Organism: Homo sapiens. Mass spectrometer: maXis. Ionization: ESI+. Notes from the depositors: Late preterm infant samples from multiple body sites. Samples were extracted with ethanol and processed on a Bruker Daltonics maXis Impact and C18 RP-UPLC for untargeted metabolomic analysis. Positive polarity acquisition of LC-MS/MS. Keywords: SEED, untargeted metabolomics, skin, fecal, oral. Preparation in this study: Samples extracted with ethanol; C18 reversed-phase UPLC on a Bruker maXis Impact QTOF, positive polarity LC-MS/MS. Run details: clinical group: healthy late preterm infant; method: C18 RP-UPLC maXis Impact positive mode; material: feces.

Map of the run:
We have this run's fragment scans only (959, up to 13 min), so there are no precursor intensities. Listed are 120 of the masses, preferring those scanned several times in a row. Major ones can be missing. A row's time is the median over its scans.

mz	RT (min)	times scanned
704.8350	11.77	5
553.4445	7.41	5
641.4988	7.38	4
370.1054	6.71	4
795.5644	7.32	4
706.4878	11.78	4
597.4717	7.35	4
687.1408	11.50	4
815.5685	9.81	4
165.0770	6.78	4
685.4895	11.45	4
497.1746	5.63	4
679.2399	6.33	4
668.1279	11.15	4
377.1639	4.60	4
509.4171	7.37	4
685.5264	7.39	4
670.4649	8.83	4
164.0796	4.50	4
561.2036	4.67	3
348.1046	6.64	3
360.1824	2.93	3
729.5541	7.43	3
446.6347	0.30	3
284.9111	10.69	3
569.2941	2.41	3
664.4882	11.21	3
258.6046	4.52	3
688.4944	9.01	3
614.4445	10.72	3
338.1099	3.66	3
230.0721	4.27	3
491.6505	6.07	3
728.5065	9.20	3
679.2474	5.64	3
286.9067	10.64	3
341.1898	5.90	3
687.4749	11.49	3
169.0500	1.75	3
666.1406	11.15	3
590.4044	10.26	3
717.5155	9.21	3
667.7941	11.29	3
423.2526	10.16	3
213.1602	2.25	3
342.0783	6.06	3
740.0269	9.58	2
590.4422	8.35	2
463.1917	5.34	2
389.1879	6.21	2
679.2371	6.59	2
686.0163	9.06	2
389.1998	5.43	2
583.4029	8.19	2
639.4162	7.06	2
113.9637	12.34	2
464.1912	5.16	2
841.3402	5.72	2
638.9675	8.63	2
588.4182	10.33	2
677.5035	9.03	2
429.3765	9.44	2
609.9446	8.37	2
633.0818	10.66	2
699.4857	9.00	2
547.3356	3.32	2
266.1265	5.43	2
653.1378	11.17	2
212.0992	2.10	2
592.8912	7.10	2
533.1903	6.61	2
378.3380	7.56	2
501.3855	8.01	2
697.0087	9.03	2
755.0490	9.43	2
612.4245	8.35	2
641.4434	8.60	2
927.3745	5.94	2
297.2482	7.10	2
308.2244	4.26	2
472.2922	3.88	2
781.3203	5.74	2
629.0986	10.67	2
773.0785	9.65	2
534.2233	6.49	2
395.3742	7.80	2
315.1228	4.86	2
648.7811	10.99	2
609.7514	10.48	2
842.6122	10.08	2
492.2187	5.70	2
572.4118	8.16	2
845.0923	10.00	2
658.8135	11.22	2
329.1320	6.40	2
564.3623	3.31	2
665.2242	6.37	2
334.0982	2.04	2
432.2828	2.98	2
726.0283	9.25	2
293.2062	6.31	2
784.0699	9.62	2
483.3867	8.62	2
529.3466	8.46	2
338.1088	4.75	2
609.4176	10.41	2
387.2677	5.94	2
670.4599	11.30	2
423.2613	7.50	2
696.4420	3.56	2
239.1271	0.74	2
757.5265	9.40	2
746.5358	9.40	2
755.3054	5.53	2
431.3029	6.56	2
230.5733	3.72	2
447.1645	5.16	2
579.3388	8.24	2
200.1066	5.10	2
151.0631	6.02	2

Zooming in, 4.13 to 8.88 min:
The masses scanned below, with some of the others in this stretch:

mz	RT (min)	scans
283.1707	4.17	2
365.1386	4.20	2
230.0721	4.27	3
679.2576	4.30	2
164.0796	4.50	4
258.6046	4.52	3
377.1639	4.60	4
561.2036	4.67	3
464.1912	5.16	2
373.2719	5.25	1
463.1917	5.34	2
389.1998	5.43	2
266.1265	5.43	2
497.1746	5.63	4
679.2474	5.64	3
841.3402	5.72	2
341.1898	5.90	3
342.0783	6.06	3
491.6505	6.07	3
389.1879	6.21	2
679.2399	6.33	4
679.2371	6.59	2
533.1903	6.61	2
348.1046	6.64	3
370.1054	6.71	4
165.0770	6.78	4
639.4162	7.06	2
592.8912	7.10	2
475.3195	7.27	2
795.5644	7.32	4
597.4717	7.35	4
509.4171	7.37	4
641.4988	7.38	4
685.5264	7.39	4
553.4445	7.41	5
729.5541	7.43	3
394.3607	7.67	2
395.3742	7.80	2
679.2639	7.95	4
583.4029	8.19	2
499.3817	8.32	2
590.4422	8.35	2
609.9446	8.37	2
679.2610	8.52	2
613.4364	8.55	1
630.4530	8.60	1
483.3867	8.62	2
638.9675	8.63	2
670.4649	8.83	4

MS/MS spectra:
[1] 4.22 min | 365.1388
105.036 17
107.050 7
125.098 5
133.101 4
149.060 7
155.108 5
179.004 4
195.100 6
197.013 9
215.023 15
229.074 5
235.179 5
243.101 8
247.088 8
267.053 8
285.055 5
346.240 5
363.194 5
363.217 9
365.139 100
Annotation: Ion formula probably C20H22NaO5+.

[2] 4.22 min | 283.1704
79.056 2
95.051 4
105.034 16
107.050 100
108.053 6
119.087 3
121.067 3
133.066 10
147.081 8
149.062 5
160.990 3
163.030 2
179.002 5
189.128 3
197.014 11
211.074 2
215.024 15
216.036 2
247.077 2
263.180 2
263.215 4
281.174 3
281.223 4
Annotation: Ion formula probably C19H23O2+. A better scan would help confirm this.
Peak formulas, by exact mass: 105.034 C7H5O+ loss of C12H18O; 107.050 C7H7O+ loss of C12H16O; 133.066 C9H9O+ loss of C10H14O; 147.081 C10H11O+ loss of C9H12O; 149.062 C9H9O2+ loss of C10H14

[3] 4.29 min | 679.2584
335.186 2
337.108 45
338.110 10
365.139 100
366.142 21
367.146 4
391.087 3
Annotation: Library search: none. Formula candidates: C33H43O15+, score 0.34.

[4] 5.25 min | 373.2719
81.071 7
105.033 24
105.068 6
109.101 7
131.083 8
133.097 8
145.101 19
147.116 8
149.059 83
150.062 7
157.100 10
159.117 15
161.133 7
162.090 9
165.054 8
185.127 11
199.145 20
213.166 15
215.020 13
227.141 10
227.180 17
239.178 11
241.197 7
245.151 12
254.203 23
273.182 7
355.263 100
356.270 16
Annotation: Ion formula probably C24H37O3+. Class: Steroids and steroid derivatives.
Peak formulas, by exact mass: 81.071 C6H9+; 105.033 C7H5O+; 105.068 C8H9+; 109.101 C8H13+; 145.101 C11H13+; 147.116 C11H15+; 149.059 C9H9O2+; 157.100 C12H13+; 159.117 C12H15+; 161.133 C12H17+; 165.054 C9H9O3+; 213.166 C16H21+ loss of C8H16O3; 227.180 C17H23+ loss of C7H14O3; 239.178 C18H23+ loss of C6H14O3; 241.197 C18H25+ loss of C6H12O3; 273.182 C18H25O2+ loss of C6H12O; 355.263 C24H35O2+ loss of H2O

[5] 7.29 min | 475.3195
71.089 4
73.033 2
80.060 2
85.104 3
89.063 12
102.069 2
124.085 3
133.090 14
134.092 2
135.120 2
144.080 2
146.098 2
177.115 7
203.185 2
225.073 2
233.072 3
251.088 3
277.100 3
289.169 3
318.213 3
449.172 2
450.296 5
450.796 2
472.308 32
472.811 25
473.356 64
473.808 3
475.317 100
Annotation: Ion formula probably C27H43N2O5+. The call may need more than this one scan. Some main peaks are unassigned, so the spectrum may be mixed.

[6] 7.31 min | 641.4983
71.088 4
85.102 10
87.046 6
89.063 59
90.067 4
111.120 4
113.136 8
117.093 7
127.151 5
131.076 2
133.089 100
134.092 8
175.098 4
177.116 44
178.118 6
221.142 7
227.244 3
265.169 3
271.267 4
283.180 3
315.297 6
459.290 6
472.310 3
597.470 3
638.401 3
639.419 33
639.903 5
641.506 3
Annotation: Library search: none. No formula scored well. Fragments with one fitting formula: 87.046 C4H7O2+, 85.102 C6H13+.

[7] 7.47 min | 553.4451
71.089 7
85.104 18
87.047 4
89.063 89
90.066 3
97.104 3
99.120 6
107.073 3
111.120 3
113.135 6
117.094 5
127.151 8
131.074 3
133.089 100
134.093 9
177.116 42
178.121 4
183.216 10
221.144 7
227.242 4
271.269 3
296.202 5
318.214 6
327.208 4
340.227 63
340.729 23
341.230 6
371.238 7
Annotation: Ion formula probably C28H61N2O8+. Another ion of the same compound would help confirm this. Some main peaks are unassigned, so the spectrum may be mixed.

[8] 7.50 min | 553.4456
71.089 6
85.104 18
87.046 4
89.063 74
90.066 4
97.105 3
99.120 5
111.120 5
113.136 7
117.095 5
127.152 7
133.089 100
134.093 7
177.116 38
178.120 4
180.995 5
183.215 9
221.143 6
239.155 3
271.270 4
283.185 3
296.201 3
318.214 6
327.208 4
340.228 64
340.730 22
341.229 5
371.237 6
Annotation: Ion formula probably C28H61N2O8+. Another ion of the same compound would help confirm this. Some main peaks are unassigned, so the spectrum may be mixed.

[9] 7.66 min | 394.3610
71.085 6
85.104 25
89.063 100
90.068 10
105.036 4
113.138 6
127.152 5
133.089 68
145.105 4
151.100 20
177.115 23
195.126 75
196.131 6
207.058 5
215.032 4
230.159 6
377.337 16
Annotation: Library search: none. No formula scored well. Precursor loses NH3 to 377.337. Fragments with one fitting formula: 71.085 C5H11+.

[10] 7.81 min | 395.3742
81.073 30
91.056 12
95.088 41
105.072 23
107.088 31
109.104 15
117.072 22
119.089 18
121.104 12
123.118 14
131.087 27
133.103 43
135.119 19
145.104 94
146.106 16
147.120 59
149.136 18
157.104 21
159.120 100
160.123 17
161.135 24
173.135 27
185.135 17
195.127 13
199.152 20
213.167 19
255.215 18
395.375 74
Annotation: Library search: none. No formula scored well. Fragments with one fitting formula: 123.118 C9H15+.

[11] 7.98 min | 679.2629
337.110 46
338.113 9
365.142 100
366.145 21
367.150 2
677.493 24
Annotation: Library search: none. Formula candidates: C33H43O15+, score 0.19.

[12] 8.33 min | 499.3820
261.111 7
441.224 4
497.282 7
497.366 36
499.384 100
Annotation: Ion formula probably C32H51O4+. A better scan would help confirm this.

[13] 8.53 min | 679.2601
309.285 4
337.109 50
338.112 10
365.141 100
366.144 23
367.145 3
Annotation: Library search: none. Formula candidates: C33H43O15+, score 0.43.

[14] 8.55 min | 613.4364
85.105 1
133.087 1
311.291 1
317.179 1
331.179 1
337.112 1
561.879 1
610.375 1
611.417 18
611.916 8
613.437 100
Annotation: Ion formula probably C32H62NaO9+. Another ion of the same compound would help confirm this.

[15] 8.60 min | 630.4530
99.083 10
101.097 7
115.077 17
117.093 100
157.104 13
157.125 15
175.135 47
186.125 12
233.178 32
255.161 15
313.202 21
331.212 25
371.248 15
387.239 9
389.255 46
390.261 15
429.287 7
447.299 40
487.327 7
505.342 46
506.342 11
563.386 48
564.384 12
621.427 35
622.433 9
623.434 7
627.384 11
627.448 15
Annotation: Ion formula probably C32H65NNaO9+. Another ion of the same compound would help confirm this.
Peak formulas, by exact mass: 101.097 C6H13O+; 115.077 C6H11O2+; 117.093 C6H13O2+; 175.135 C9H19O3+; 255.161 C14H23O4+; 387.239 C18H36NaO7+; 429.287 C21H42NaO7+; 487.327 C24H48NaO8+ loss of C8H17NO; 505.342 C26H49O9+

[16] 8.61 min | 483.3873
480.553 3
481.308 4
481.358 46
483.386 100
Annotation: Ion formula probably C30H52NaO3+. A better scan would help confirm this.

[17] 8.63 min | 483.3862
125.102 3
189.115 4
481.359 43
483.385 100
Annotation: Ion formula probably C30H52NaO3+. A better scan would help confirm this.

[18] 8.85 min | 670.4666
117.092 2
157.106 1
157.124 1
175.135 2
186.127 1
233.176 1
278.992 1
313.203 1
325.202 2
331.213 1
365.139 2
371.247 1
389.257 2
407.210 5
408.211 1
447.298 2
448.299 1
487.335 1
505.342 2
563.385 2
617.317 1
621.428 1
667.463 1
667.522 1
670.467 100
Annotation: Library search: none. Formula candidates: C40H64NO7+, score 0.19.

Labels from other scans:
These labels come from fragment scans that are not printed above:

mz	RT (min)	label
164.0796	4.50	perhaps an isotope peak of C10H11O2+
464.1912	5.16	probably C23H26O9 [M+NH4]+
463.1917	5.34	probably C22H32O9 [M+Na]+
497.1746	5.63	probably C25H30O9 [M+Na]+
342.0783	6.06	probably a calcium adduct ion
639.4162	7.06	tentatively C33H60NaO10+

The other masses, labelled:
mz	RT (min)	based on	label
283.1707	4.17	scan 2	tentatively C19H23O2+
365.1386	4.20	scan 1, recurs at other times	tentatively C20H22NaO5+ (perhaps background, or a peak's tail)
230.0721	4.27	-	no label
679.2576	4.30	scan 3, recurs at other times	no label (perhaps background, or a peak's tail)
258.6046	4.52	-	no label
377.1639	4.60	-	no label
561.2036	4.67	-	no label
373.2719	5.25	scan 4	tentatively C24H37O3+
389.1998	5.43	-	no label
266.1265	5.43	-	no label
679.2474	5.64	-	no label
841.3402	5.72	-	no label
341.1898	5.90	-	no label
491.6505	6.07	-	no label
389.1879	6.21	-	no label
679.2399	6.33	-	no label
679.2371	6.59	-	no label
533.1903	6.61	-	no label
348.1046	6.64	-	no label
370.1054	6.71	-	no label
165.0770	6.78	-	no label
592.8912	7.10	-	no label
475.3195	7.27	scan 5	tentatively C27H43N2O5+ (the spectrum may be mixed)
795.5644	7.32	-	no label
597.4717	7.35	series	likely a PEG-type polymer or detergent, in a series with steps of C2H4O
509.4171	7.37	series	likely a PEG-type polymer or detergent, in a series with steps of C2H4O
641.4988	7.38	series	likely a PEG-type polymer or detergent, in a series with steps of C2H4O
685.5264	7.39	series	likely a PEG-type polymer or detergent, in a series with steps of C2H4O
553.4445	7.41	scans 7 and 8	tentatively C28H61N2O8+ (the spectrum may be mixed)
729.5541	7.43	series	likely a PEG-type polymer or detergent, in a series with steps of C2H4O
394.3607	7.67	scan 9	no label
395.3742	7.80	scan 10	no label
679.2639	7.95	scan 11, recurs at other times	no label (perhaps background, or a peak's tail)
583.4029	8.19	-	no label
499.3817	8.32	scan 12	tentatively C32H51O4+
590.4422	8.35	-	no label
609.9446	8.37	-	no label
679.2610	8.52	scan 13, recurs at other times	no label (perhaps background, or a peak's tail)
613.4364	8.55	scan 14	tentatively C32H62NaO9+
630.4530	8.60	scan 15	tentatively C32H65NNaO9+
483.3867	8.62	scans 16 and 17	tentatively C30H52NaO3+
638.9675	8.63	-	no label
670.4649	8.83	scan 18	no label